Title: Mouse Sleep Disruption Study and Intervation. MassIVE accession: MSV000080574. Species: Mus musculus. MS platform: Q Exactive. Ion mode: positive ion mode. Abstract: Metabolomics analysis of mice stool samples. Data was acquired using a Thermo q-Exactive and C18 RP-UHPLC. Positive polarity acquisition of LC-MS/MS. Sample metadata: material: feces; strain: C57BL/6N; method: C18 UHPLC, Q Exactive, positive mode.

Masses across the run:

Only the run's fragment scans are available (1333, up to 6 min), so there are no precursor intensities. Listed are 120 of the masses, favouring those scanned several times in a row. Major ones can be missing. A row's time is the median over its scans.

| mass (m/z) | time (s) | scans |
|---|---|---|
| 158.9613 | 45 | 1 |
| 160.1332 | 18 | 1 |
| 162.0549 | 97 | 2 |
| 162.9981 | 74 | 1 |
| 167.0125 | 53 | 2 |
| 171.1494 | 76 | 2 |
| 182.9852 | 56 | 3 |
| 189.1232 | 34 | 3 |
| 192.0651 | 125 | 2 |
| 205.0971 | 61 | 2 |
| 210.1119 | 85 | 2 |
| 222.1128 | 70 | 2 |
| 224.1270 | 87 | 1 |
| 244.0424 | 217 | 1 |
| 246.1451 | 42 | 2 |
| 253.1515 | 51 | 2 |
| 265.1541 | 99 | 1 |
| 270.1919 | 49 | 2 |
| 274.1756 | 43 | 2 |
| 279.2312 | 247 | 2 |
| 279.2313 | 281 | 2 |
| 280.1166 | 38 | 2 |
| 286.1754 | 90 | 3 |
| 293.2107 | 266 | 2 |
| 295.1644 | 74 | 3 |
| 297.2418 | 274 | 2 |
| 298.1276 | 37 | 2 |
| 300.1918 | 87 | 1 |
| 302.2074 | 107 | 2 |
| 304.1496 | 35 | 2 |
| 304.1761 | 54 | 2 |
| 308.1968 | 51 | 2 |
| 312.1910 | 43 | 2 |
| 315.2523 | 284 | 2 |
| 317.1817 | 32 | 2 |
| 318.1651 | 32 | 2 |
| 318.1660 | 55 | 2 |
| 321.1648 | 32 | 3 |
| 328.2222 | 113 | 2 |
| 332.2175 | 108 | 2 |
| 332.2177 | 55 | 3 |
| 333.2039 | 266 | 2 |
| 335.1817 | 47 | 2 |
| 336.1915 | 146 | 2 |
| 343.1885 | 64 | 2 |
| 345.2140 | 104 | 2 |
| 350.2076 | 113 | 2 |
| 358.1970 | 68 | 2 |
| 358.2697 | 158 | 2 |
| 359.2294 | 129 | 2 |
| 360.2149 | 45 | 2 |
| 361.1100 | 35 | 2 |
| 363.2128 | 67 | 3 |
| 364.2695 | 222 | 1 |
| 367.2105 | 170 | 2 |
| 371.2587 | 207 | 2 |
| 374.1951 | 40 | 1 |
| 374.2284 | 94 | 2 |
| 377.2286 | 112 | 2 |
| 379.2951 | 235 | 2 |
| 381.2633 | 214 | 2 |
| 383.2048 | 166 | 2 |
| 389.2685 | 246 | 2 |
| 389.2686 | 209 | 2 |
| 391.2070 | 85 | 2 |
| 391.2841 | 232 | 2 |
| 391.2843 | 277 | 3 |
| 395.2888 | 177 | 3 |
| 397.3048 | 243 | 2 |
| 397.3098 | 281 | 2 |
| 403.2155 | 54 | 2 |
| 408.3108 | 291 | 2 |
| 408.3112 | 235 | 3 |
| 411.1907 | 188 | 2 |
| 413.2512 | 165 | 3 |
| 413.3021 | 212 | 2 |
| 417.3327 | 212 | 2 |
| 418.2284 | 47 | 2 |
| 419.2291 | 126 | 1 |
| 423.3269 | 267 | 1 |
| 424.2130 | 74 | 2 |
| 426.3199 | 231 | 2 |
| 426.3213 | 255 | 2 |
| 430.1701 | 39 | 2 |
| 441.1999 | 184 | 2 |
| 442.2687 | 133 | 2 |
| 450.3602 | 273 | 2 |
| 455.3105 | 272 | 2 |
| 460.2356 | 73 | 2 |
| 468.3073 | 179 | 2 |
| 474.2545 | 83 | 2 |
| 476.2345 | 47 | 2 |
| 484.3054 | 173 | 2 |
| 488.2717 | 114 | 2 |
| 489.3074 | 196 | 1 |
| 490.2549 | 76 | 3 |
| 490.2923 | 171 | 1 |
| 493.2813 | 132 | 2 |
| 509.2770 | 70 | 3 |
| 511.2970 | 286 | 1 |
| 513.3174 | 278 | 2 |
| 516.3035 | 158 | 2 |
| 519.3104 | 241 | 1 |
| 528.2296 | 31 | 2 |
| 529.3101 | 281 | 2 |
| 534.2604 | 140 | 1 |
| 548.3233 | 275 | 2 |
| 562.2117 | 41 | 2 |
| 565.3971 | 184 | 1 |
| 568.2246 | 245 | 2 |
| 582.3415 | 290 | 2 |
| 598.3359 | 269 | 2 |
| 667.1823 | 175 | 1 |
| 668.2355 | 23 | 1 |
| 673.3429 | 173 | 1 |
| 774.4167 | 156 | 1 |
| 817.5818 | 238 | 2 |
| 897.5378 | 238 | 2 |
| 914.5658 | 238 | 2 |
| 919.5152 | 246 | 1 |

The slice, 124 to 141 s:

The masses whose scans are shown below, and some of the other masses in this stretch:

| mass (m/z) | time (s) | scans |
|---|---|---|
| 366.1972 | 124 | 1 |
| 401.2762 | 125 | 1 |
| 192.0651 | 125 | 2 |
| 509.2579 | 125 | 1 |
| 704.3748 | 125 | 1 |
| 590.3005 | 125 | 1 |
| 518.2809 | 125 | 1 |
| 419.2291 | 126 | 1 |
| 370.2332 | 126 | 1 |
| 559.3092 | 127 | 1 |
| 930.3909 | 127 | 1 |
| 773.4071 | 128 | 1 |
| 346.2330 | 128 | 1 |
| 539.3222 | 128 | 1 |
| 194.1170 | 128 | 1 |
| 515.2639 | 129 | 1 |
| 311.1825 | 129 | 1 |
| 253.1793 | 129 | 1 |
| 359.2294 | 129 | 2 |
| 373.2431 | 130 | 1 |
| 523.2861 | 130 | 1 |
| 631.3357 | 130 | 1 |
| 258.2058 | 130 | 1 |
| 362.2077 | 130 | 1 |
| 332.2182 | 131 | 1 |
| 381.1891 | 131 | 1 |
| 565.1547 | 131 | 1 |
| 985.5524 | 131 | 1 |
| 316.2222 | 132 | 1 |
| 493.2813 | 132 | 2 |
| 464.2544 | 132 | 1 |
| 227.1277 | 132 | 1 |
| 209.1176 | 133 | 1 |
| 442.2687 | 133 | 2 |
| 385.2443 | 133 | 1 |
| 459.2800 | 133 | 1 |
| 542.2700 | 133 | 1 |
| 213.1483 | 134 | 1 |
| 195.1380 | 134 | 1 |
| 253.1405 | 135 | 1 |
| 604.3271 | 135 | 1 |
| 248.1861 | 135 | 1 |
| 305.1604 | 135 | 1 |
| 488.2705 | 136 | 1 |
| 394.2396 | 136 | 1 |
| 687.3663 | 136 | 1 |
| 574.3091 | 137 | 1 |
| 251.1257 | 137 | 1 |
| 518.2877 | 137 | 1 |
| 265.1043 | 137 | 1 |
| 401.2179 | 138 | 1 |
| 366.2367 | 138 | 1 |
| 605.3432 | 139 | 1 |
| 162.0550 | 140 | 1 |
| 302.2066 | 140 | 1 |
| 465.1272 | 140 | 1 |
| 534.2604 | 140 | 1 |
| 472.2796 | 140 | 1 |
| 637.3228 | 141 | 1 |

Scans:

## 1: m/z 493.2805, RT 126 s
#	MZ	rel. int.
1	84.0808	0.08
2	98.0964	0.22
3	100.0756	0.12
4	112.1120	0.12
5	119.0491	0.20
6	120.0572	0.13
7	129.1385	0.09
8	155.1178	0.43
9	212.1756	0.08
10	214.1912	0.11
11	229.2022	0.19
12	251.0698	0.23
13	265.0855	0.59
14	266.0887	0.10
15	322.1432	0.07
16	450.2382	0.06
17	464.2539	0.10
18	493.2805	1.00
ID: [M+H]+ of C28H36N4O4; a weak lead is O=C1C2c3cc(ccc3OC2c2ccc(O)cc2)C2CC(O)=NCCCN1CCCCNCCCN2 or something close to it. Estimated probability 0.52. Class: 2-arylbenzofuran flavonoids.
Structure candidates for C28H36N4O4 [M+H]+, most likely first: 35% O=C1C2c3cc(ccc3OC2c2ccc(O)cc2)C2CC(O)=NCCCN1CCCCNCCCN2; 12% O=C1CC2NCCCNCCCCN(CCCN1)C(=O)C=Cc1ccc(O)c(c1)Oc1ccc2cc1; 11% O=C1CC2NCCCNCCCCN(CCCN1)C(=O)C1c3c(cccc32)OC1c1ccc(O)cc1; 6% O=C1CC2NCCCCNCCCN(CCCN1)C(=O)C1c3cc2ccc3OC1c1ccc(O)cc1; 36% not listed
Fragment ions: 84.0808 C5H10N+; 98.0964 C6H12N+; 100.0756 C5H10NO+; 112.1120 C7H14N+; 119.0491 C8H7O+; 120.0572 C8H8O+•; 129.1385 C7H17N2+; 155.1178 C8H15N2O+; 212.1756 C11H22N3O+; 214.1912 C11H24N3O+; 229.2022 C11H25N4O+; 251.0698 C16H11O3+; 265.0855 C17H13O3+; 322.1432 C20H20NO3+; 450.2382 C26H32N3O4+ (C2H5N lost); 464.2539 C27H34N3O4+ (CH3N lost); 493.2805 C28H37N4O4+ (precursor)

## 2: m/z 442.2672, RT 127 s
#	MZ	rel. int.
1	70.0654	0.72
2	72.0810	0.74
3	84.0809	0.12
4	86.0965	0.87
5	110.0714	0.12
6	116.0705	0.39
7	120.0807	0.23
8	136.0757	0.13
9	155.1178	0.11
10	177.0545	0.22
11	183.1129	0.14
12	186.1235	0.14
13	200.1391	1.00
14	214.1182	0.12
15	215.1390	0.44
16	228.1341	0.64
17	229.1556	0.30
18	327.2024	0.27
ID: Likely formula C20H35N5O6 ([M+H]+, ion C20H36N5O6+). Estimated probability 0.90. Class: Carboxylic acids and derivatives.
Structure candidates for C20H35N5O6 [M+H]+, most likely first: 10% CCC(C)C(NC(=O)C(N)CC(N)=O)C(=O)NC(C(=O)N1CCCC1C(=O)O)C(C)C (in silico); 3% CC(C)CC(NC(=O)C(N)CC(N)=O)C(=O)NC(C(=O)N1CCCC1C(=O)O)C(C)C (in silico); 87% not listed
Fragment ions: 70.0654 C4H8N+; 72.0810 C4H10N+; 84.0809 C5H10N+; 86.0965 C5H12N+; 110.0714 C5H8N3+; 116.0705 C5H10NO2+; 136.0757 C8H10NO+; 155.1178 C8H15N2O+; 177.0545 C10H9O3+; 183.1129 C9H15N2O2+; 186.1235 C8H16N3O2+; 200.1391 C9H18N3O2+; 214.1182 C9H16N3O3+; 215.1390 C10H19N2O3+; 228.1341 C10H18N3O3+; 229.1556 C11H21N2O3+; 327.2024 C15H27N4O4+

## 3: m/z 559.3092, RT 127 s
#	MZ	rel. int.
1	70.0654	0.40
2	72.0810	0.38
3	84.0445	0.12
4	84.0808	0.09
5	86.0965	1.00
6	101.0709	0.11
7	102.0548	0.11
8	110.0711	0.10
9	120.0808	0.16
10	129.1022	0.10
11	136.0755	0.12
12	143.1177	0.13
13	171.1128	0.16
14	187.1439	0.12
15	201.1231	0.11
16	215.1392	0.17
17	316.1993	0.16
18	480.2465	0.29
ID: Best ion formula, uncertain: C24H43N6O9+. This scan alone may not settle the call. Estimated probability 0.71.
Fragment ions: 70.0654 C4H8N+; 72.0810 C4H10N+; 84.0445 C4H6NO+; 84.0808 C5H10N+; 86.0965 C5H12N+; 101.0709 C4H9N2O+; 102.0548 C4H8NO2+; 110.0711 C5H8N3+; 129.1022 C6H13N2O+; 136.0755 C8H10NO+; 143.1177 C7H15N2O+; 171.1128 C8H15N2O2+; 187.1439 C9H19N2O2+; 201.1231 C9H17N2O3+; 215.1392 C10H19N2O3+; 480.2465 C22H34N5O7+

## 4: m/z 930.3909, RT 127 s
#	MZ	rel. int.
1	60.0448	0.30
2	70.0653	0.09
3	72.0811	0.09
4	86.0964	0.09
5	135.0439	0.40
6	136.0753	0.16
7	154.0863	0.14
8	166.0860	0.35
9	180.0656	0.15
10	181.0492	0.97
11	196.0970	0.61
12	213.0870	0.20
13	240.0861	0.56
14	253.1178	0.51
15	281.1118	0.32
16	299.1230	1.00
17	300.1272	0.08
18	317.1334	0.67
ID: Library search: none. No confident formula. Low-mass fragments fit 154.0863 C8H12NO2+, 86.0964 C5H12N+, 72.0811 C4H10N+, 70.0653 C4H8N+, 60.0448 C2H6NO+.

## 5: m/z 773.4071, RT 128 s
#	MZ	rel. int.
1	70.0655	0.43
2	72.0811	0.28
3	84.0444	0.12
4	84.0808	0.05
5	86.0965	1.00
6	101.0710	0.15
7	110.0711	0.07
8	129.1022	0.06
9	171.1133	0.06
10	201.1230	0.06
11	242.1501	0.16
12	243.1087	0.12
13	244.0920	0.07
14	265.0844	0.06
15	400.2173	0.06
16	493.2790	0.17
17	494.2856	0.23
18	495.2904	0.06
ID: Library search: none. No confident formula. Low-mass fragments fit 110.0711 C5H8N3+, 101.0710 C4H9N2O+, 86.0965 C5H12N+, 84.0808 C5H10N+, 84.0444 C4H6NO+, 72.0811 C4H10N+, 70.0655 C4H8N+.

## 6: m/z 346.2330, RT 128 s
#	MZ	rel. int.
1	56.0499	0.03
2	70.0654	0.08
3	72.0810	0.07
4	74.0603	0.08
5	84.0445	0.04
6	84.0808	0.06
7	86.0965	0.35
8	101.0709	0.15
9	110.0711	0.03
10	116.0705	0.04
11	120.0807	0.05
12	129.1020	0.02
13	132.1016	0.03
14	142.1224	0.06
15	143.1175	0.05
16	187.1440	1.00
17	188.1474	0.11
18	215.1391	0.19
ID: Likely formula C16H31N3O5 ([M+H]+, ion C16H32N3O5+). Estimated probability 0.97. Class: Polypeptides.
Structure candidates for C16H31N3O5 [M+H]+, most likely first: 13% Thr-Ile-Ile, CCC(C)C(NC(=O)C(NC(=O)C(N)C(C)O)C(C)CC)C(=O)O; 7% Thr-Ile-Leu, CCC(C)C(NC(=O)C(N)C(C)O)C(=O)NC(CC(C)C)C(=O)O; 5% Thr-Leu-Ile, CCC(C)C(NC(=O)C(CC(C)C)NC(=O)C(N)C(C)O)C(=O)O; 75% not listed
Fragment ions: 70.0654 C4H8N+; 72.0810 C4H10N+; 74.0603 C3H8NO+; 84.0808 C5H10N+; 86.0965 C5H12N+; 101.0709 C4H9N2O+; 142.1224 C8H16NO+; 143.1175 C7H15N2O+; 187.1440 C9H19N2O2+; 215.1391 C10H19N2O3+

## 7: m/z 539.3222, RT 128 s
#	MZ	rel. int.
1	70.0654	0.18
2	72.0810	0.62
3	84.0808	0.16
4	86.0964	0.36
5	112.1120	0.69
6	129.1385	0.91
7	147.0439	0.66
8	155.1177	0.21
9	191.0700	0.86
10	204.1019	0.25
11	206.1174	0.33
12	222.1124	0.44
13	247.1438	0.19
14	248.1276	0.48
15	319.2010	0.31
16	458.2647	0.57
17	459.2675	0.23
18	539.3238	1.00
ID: Likely formula C30H42N4O5 ([M+H]+, ion C30H43N4O5+). Estimated probability 0.82.
Structure candidates for C30H42N4O5 [M+H]+, most likely first: 11% COc1ccc(C=CC(=O)N2CCCCNCCCNC(c3ccc(O)cc3)CC(=O)NCCC2)cc1OC (in silico); 89% not listed
Fragment ions: 70.0654 C4H8N+; 72.0810 C4H10N+; 84.0808 C5H10N+; 86.0964 C5H12N+; 112.1120 C7H14N+; 129.1385 C7H17N2+; 147.0439 C9H7O2+; 155.1177 C8H15N2O+; 191.0700 C11H11O3+; 204.1019 C12H14NO2+; 206.1174 C12H16NO2+; 222.1124 C12H16NO3+; 247.1438 C14H19N2O2+; 248.1276 C14H18NO3+; 319.2010 C18H27N2O3+; 458.2647 C25H36N3O5+ (C5H7N lost); 539.3238 C30H43N4O5+ (precursor)

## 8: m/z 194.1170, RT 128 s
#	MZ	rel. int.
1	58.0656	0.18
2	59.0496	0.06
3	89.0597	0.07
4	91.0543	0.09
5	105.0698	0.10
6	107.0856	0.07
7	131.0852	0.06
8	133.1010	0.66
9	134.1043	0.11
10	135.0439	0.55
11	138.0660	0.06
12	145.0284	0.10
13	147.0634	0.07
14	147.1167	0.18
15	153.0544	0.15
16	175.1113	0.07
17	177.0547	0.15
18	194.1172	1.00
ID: Likely formula C11H15NO2 ([M+H]+, ion C11H16NO2+). Estimated probability 0.85.
Fragment ions: 58.0656 C3H8N+; 59.0496 C3H7O+; 91.0543 C7H7+; 105.0698 C8H9+ (C3H7NO2 lost); 107.0856 C8H11+ (C3H5NO2 lost); 131.0852 C10H11+ (CH5NO2 lost); 133.1010 C10H13+ (CH3NO2 lost); 135.0439 C8H7O2+ (C3H9N lost); 194.1172 C11H16NO2+ (precursor)

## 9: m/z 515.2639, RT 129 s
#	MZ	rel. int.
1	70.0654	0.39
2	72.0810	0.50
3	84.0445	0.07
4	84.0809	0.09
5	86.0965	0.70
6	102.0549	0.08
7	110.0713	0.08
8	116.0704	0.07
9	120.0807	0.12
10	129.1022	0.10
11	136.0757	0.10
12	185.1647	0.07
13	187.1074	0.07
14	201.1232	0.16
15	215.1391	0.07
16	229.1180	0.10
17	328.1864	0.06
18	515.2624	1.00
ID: Elutes with scan 1, and together they fit one molecule, C28H36N4O4, as [M+H]+ there and [M+Na]+ here. So this ion is probably C28H36N4NaO4+.
Fragment ions: 70.0654 C4H8N+; 72.0810 C4H10N+; 84.0445 C4H6NO+; 84.0809 C5H10N+; 86.0965 C5H12N+; 102.0549 C4H8NO2+; 110.0713 C5H8N3+; 116.0704 C5H10NO2+; 129.1022 C6H13N2O+; 136.0757 C8H10NO+; 185.1647 C10H21N2O+; 187.1074 C8H15N2O3+; 201.1232 C9H17N2O3+; 215.1391 C10H19N2O3+; 229.1180 C10H17N2O4+; 515.2624 C28H36N4NaO4+ (precursor)

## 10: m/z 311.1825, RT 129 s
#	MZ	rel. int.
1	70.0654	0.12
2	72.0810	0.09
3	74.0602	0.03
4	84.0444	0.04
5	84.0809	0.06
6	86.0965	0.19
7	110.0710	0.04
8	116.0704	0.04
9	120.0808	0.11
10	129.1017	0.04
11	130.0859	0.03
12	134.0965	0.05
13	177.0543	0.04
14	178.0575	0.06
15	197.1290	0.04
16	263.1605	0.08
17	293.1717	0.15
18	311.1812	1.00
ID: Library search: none. Ranked ion formulas (unconfirmed): C13H23N6O3+ 0.86. The first would be C13H22N6O3 as [M+H]+. Assuming C13H23N6O3+: assigned ions: 293.1717 C13H21N6O2+, 263.1605 C12H19N6O+, 197.1290 C10H17N2O2+, 134.0965 C9H12N+, 130.0859 C6H12NO2+, 129.1017 C6H13N2O+, 116.0704 C5H10NO2+, 110.0710 C5H8N3+, 86.0965 C5H12N+, 84.0809 C5H10N+, 84.0444 C4H6NO+, 74.0602 C3H8NO+, 72.0810 C4H10N+, 70.0654 C4H8N+. Neutral losses: H2O to 293.1717.

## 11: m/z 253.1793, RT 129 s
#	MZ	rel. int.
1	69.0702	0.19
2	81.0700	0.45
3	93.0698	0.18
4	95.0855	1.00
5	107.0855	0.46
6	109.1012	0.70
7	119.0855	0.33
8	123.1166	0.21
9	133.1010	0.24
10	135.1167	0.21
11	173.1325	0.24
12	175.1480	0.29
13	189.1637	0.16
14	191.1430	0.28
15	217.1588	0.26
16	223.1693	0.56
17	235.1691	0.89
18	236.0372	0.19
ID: Likely formula C15H24O3 ([M+H]+, ion C15H25O3+). Estimated probability 0.88.
Fragment ions: 69.0702 C5H9+; 81.0700 C6H9+; 93.0698 C7H9+; 95.0855 C7H11+; 107.0855 C8H11+; 109.1012 C8H13+; 119.0855 C9H11+; 123.1166 C9H15+; 133.1010 C10H13+; 135.1167 C10H15+; 173.1325 C13H17+; 175.1480 C13H19+ (C2H6O3 lost); 189.1637 C14H21+ (CH2O2 + H2O lost); 191.1430 C13H19O+ (C2H6O2 lost); 217.1588 C15H21O+ (2 H2O lost); 223.1693 C14H23O2+ (CH2O lost); 235.1691 C15H23O2+ (H2O lost)

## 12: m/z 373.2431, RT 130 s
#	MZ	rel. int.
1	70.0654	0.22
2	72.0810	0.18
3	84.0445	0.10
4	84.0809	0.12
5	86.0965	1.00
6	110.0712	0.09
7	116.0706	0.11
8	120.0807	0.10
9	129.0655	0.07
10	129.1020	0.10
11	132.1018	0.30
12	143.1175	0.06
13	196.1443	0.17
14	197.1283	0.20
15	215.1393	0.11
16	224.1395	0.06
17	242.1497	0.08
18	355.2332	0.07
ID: [M+H]+ of C17H32N4O5; a weak lead is Gln-Leu-Ile, CCC(C)C(NC(=O)C(CC(C)C)NC(=O)C(N)CCC(N)=O)C(=O)O or something close to it. Estimated probability 0.51.
Fragment ions: 70.0654 C4H8N+; 72.0810 C4H10N+; 84.0445 C4H6NO+; 84.0809 C5H10N+; 86.0965 C5H12N+; 110.0712 C5H8N3+; 116.0706 C5H10NO2+; 129.0655 C5H9N2O2+; 129.1020 C6H13N2O+; 132.1018 C6H14NO2+; 143.1175 C7H15N2O+; 196.1443 C10H18N3O+; 197.1283 C10H17N2O2+; 215.1393 C10H19N2O3+; 224.1395 C11H18N3O2+; 242.1497 C11H20N3O3+; 355.2332 C17H31N4O4+ (H2O lost)

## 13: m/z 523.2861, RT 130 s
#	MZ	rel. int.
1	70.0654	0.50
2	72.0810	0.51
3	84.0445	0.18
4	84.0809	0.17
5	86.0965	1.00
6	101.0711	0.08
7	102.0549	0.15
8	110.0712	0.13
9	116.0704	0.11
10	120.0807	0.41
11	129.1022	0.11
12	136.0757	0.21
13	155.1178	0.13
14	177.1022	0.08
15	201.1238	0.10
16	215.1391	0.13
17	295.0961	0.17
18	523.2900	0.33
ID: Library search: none. Ranked ion formulas (unconfirmed): C23H43N2O11+ 0.52. Assuming C23H43N2O11+: assigned product ions: 215.1391 C10H19N2O3+, 201.1238 C9H17N2O3+, 177.1022 C10H13N2O+, 155.1178 C8H15N2O+, 136.0757 C8H10NO+, 129.1022 C6H13N2O+, 116.0704 C5H10NO2+, 102.0549 C4H8NO2+, 101.0711 C4H9N2O+, 86.0965 C5H12N+, 84.0809 C5H10N+, 84.0445 C4H6NO+, 72.0810 C4H10N+, 70.0654 C4H8N+.

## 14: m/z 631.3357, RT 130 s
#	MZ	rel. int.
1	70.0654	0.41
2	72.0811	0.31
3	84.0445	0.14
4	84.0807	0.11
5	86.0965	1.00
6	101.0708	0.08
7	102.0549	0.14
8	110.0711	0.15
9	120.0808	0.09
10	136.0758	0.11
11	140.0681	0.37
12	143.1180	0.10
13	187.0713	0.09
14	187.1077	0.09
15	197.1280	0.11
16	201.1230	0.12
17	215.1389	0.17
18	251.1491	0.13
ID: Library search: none. No confident formula. Low-mass fragments fit 143.1180 C7H15N2O+, 136.0758 C8H10NO+, 110.0711 C5H8N3+, 102.0549 C4H8NO2+, 101.0708 C4H9N2O+, 86.0965 C5H12N+, 84.0807 C5H10N+, 84.0445 C4H6NO+, 72.0811 C4H10N+, 70.0654 C4H8N+.

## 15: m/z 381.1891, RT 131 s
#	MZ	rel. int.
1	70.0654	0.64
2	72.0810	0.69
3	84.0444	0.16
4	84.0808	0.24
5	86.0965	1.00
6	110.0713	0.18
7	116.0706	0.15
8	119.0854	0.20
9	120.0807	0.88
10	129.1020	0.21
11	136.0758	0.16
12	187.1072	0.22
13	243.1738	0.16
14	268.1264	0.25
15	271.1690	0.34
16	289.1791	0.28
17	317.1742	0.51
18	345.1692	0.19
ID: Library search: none. No confident formula. Neutral losses: 2 H2O to 345.1692, CH2O2 + H2O to 317.1742. Low-mass fragments fit 136.0758 C8H10NO+, 119.0854 C9H11+, 116.0706 C5H10NO2+, 86.0965 C5H12N+, 84.0808 C5H10N+, 84.0444 C4H6NO+, 72.0810 C4H10N+, 70.0654 C4H8N+.

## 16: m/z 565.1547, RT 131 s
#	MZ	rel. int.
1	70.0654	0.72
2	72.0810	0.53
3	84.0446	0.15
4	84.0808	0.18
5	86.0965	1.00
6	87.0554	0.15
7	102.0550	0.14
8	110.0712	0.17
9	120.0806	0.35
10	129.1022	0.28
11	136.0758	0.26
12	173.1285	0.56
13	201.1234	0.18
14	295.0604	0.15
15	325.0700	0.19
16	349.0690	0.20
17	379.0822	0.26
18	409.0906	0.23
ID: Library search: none. No confident formula. Low-mass fragments fit 136.0758 C8H10NO+, 110.0712 C5H8N3+, 102.0550 C4H8NO2+, 87.0554 C3H7N2O+, 86.0965 C5H12N+, 84.0808 C5H10N+, 84.0446 C4H6NO+, 72.0810 C4H10N+, 70.0654 C4H8N+.

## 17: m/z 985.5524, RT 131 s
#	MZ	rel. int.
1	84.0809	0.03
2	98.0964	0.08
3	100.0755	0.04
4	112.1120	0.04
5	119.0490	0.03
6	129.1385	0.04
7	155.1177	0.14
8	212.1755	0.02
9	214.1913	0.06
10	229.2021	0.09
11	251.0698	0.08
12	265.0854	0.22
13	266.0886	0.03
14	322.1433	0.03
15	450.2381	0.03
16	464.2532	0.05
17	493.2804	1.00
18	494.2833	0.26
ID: Appears at about the same time as scan 1, and the two masses fit one molecule, C28H36N4O4, as [M+H]+ there and [2M+H]+ here. So this ion is probably C56H73N8O8+.
Fragment ions: 98.0964 C6H12N+; 155.1177 C8H15N2O+; 214.1913 C11H24N3O+; 229.2021 C11H25N4O+; 251.0698 C16H11O3+

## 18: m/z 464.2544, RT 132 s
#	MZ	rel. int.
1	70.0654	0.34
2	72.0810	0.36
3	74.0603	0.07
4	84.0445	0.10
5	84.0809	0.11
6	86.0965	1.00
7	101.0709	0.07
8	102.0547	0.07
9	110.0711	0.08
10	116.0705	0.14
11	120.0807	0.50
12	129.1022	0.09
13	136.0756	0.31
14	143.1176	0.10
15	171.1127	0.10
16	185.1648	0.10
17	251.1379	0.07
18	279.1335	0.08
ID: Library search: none. Ranked ion formulas (unconfirmed): C27H34N3O4+ 0.50. Low-mass fragments fit 116.0705 C5H10NO2+, 110.0711 C5H8N3+, 102.0547 C4H8NO2+, 101.0709 C4H9N2O+, 86.0965 C5H12N+, 84.0809 C5H10N+, 84.0445 C4H6NO+, 74.0603 C3H8NO+, 72.0810 C4H10N+, 70.0654 C4H8N+.

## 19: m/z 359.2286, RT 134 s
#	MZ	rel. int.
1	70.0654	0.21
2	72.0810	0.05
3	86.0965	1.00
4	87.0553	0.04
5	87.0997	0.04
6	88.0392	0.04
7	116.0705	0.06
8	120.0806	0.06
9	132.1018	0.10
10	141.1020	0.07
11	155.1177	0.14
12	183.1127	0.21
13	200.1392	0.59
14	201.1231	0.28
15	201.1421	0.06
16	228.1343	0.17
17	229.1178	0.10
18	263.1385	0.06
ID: [M+H]+ of C16H30N4O5; a weak lead is Asn-Leu-Ile, CCC(C)C(NC(=O)C(CC(C)C)NC(=O)C(N)CC(N)=O)C(=O)O or something close to it. Estimated probability 0.52. Class: Polypeptides.
Fragment ions: 70.0654 C4H8N+; 72.0810 C4H10N+; 86.0965 C5H12N+; 116.0705 C5H10NO2+; 132.1018 C6H14NO2+; 141.1020 C7H13N2O+; 155.1177 C8H15N2O+; 183.1127 C9H15N2O2+; 200.1392 C9H18N3O2+; 201.1231 C9H17N2O3+; 228.1343 C10H18N3O3+; 229.1178 C10H17N2O4+; 263.1385 C14H19N2O3+

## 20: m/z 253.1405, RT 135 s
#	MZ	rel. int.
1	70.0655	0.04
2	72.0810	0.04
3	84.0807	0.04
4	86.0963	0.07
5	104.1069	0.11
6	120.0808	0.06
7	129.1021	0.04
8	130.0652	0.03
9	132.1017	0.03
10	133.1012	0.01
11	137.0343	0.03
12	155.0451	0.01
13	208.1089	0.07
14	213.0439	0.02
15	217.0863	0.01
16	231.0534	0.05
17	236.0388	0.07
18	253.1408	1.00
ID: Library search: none. No confident formula. Low-mass fragments fit 130.0652 C9H8N+, 104.1069 C5H14NO+, 86.0963 C5H12N+, 84.0807 C5H10N+, 72.0810 C4H10N+, 70.0655 C4H8N+.

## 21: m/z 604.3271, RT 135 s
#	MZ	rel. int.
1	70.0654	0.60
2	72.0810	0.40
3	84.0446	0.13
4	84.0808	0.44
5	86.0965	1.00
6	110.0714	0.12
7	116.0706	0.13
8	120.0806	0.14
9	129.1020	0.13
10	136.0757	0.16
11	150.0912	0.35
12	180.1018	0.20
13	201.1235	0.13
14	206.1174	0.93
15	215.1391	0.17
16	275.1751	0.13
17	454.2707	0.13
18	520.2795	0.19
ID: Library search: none. No confident formula. Low-mass fragments fit 116.0706 C5H10NO2+, 86.0965 C5H12N+, 84.0808 C5H10N+, 84.0446 C4H6NO+, 72.0810 C4H10N+, 70.0654 C4H8N+.

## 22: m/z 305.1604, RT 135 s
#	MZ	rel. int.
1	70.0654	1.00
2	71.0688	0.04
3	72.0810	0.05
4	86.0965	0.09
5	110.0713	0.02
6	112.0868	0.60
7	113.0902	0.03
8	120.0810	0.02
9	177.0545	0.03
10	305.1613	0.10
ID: Best ion formula, uncertain: C15H21N4O3+. Estimated probability 0.54.
Structure candidates for C15H20N4O3 [M+H]+, most likely first: 13% COc1cc(C=CC(=O)NC2CCCN2C(=N)N)ccc1O (in silico); 87% not listed
Fragment ions: 70.0654 C4H8N+; 72.0810 C4H10N+; 86.0965 C5H12N+; 112.0868 C5H10N3+; 305.1613 C15H21N4O3+ (precursor)

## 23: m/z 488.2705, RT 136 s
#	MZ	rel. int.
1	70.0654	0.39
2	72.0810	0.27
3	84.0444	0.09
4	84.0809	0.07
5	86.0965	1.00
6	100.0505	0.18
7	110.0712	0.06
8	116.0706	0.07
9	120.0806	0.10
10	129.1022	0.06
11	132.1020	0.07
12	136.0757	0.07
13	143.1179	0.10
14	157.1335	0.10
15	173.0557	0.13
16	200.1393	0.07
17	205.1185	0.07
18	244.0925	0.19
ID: Best ion formula, uncertain: C21H38N5O8+. Estimated probability 0.61.
Fragment ions: 70.0654 C4H8N+; 72.0810 C4H10N+; 84.0444 C4H6NO+; 84.0809 C5H10N+; 86.0965 C5H12N+; 100.0505 C3H6N3O+; 110.0712 C5H8N3+; 116.0706 C5H10NO2+; 129.1022 C6H13N2O+; 132.1020 C6H14NO2+; 136.0757 C8H10NO+; 143.1179 C7H15N2O+; 157.1335 C8H17N2O+; 173.0557 C6H9N2O4+; 200.1393 C9H18N3O2+; 205.1185 C8H17N2O4+; 244.0925 C9H14N3O5+

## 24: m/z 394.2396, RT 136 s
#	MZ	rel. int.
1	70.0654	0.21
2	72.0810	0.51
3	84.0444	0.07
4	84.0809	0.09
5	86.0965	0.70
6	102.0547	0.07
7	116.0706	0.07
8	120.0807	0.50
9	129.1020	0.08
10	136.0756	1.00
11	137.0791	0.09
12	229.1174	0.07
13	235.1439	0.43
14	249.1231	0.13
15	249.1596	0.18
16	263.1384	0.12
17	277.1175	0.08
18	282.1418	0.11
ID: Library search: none. No confident formula. Low-mass fragments fit 116.0706 C5H10NO2+, 102.0547 C4H8NO2+, 86.0965 C5H12N+, 84.0809 C5H10N+, 84.0444 C4H6NO+, 72.0810 C4H10N+, 70.0654 C4H8N+.

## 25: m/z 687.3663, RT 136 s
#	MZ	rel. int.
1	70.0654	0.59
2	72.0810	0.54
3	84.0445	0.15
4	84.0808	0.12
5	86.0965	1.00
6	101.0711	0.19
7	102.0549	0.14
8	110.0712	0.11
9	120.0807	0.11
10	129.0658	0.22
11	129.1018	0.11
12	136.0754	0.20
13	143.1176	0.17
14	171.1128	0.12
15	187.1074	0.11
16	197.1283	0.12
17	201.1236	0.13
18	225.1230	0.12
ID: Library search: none. No confident formula. Low-mass fragments fit 129.0658 C5H9N2O2+, 110.0712 C5H8N3+, 102.0549 C4H8NO2+, 101.0711 C4H9N2O+, 86.0965 C5H12N+, 84.0808 C5H10N+, 84.0445 C4H6NO+, 72.0810 C4H10N+, 70.0654 C4H8N+.

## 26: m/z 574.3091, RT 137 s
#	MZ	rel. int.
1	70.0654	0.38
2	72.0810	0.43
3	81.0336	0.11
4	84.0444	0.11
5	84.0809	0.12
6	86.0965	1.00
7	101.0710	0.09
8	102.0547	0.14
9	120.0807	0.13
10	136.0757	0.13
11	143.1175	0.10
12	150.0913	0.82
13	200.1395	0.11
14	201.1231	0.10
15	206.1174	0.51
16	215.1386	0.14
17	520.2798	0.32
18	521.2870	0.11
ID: Best ion formula, uncertain: C25H44N5O10+. Another ion of the same compound would help confirm this. Estimated probability 0.53.
Fragment ions: 70.0654 C4H8N+; 72.0810 C4H10N+; 81.0336 C5H5O+; 84.0444 C4H6NO+; 84.0809 C5H10N+; 86.0965 C5H12N+; 101.0710 C4H9N2O+; 102.0547 C4H8NO2+; 136.0757 C8H10NO+; 143.1175 C7H15N2O+; 150.0913 C9H12NO+; 200.1395 C9H18N3O2+; 201.1231 C9H17N2O3+; 206.1174 C12H16NO2+; 215.1386 C10H19N2O3+; 521.2870 C25H39N5O7+•

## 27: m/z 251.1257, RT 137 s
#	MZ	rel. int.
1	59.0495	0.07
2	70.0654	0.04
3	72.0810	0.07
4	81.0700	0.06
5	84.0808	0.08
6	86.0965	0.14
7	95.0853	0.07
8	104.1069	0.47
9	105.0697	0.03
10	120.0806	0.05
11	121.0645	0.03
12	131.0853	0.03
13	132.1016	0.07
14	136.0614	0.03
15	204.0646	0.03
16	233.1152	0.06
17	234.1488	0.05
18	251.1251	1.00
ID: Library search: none. No confident formula. Neutral losses: H2O to 233.1152. Low-mass fragments fit 131.0853 C10H11+, 105.0697 C8H9+, 104.1069 C5H14NO+, 95.0853 C7H11+, 86.0965 C5H12N+, 84.0808 C5H10N+, 81.0700 C6H9+, 72.0810 C4H10N+, 70.0654 C4H8N+, 59.0495 C3H7O+.

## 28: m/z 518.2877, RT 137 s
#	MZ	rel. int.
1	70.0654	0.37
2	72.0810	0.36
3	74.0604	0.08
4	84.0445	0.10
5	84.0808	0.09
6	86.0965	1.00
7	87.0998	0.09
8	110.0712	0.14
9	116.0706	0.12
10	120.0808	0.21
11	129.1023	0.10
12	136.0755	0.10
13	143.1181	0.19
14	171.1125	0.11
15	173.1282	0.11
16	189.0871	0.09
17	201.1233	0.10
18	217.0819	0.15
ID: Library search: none. No confident formula. Low-mass fragments fit 143.1181 C7H15N2O+, 129.1023 C6H13N2O+, 116.0706 C5H10NO2+, 110.0712 C5H8N3+, 86.0965 C5H12N+, 84.0808 C5H10N+, 84.0445 C4H6NO+, 74.0604 C3H8NO+, 72.0810 C4H10N+, 70.0654 C4H8N+.

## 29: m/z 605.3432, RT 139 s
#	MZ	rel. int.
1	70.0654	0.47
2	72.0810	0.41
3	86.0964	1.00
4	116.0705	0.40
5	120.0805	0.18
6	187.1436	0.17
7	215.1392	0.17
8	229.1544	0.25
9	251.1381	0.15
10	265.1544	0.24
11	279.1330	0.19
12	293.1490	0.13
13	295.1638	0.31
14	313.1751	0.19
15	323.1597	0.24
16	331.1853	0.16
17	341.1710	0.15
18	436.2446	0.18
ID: Likely formula C27H48N4O11 ([M+H]+, ion C27H49N4O11+). Estimated probability 0.90. Class: Carboxylic acids and derivatives.
Fragment ions: 70.0654 C4H8N+; 72.0810 C4H10N+; 86.0964 C5H12N+; 116.0705 C5H10NO2+; 187.1436 C9H19N2O2+; 215.1392 C10H19N2O3+; 229.1544 C11H21N2O3+; 251.1381 C13H19N2O3+; 265.1544 C14H21N2O3+; 279.1330 C14H19N2O4+; 293.1490 C15H21N2O4+; 295.1638 C15H23N2O4+; 313.1751 C15H25N2O5+; 323.1597 C16H23N2O5+; 331.1853 C15H27N2O6+; 341.1710 C16H25N2O6+; 436.2446 C24H36O7+•

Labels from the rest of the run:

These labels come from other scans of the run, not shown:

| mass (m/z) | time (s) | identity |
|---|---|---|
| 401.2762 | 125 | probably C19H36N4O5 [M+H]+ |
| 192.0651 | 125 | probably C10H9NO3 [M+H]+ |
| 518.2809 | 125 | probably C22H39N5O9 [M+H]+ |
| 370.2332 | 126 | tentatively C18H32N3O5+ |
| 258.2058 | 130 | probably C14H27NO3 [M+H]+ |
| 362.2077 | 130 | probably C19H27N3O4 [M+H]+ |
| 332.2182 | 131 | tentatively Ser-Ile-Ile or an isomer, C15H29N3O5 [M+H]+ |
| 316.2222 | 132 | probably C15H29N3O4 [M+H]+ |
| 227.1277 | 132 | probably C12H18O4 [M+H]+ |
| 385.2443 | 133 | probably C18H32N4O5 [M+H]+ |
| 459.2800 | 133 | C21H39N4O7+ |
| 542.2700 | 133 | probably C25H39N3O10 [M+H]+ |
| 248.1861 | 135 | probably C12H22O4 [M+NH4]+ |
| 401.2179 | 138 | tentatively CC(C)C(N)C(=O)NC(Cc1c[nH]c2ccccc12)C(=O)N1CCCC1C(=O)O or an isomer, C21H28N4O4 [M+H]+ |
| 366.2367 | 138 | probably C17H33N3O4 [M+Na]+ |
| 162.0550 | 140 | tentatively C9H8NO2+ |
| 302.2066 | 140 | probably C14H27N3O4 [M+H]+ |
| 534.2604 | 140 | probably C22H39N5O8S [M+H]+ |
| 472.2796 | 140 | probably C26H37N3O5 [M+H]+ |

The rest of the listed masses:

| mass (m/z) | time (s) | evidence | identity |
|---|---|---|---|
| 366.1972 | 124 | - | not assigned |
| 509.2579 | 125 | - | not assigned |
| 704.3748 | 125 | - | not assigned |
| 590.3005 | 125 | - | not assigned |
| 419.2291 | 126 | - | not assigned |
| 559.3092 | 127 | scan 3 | tentatively C24H43N6O9+ |
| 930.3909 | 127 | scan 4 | not assigned |
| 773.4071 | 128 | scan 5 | not assigned |
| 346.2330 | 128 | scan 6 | probably C16H31N3O5 [M+H]+ |
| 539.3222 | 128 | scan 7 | probably C30H42N4O5 [M+H]+ |
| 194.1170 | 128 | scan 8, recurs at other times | probably C11H15NO2 [M+H]+ (perhaps background, or a peak's tail) |
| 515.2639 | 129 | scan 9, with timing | probably [M+Na]+ of the molecule that gives 493.2813 (C28H36N4O4) |
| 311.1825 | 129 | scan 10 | not assigned |
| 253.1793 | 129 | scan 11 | probably C15H24O3 [M+H]+ |
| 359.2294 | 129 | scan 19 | tentatively Asn-Leu-Ile or an isomer, C16H30N4O5 [M+H]+ |
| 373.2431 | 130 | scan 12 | tentatively Gln-Leu-Ile or an isomer, C17H32N4O5 [M+H]+ |
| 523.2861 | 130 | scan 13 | not assigned |
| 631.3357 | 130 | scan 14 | not assigned |
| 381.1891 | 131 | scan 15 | not assigned |
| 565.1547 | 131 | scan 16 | not assigned |
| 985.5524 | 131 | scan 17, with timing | probably [2M+H]+ of the molecule that gives 493.2813 (C28H36N4O4) |
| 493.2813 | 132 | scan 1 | tentatively O=C1C2c3cc(ccc3OC2c2ccc(O)cc2)C2CC(O)=NCCCN1CCCCNCCCN2 or an isomer, C28H36N4O4 [M+H]+ |
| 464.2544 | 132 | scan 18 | not assigned |
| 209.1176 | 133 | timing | probably [M+H-H2O]+ of the molecule that gives 227.1277 (C12H18O4) |
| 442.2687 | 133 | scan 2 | probably C20H35N5O6 [M+H]+ |
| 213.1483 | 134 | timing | probably [M+H-H2O]+ of the molecule that gives 248.1861 (C12H22O4) |
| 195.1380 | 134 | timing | probably [M+H-2H2O]+ of the molecule that gives 248.1861 (C12H22O4) |
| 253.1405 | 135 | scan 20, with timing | probably [M+Na]+ of the molecule that gives 248.1861 (C12H22O4) |
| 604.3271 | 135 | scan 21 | not assigned |
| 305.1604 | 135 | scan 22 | tentatively C15H21N4O3+ |
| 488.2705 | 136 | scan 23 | tentatively C21H38N5O8+ |
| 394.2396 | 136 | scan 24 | not assigned |
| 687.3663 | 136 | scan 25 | not assigned |
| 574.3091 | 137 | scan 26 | tentatively C25H44N5O10+ |
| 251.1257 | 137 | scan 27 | not assigned |
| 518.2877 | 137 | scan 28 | not assigned |
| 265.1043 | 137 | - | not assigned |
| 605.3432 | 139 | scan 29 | probably C27H48N4O11 [M+H]+ |
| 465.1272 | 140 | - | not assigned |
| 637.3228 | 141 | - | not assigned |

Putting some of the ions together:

- At 132 s, 3 masses probably come from one molecule, tentatively O=C1C2c3cc(ccc3OC2c2ccc(O)cc2)C2CC(O)=NCCCN1CCCCNCCCN2 or an isomer (C28H36N4O4): 493.2813 [M+H]+, 515.2639 [M+Na]+ and 985.5524 [2M+H]+.
- At 132 s, 2 masses probably come from one molecule, C12H18O4: 227.1277 [M+H]+ and 209.1176 [M+H-H2O]+.
- At 135 s, 4 masses probably come from one molecule, C12H22O4: 248.1861 [M+NH4]+, 253.1405 [M+Na]+, 213.1483 [M+H-H2O]+ and 195.1380 [M+H-2H2O]+.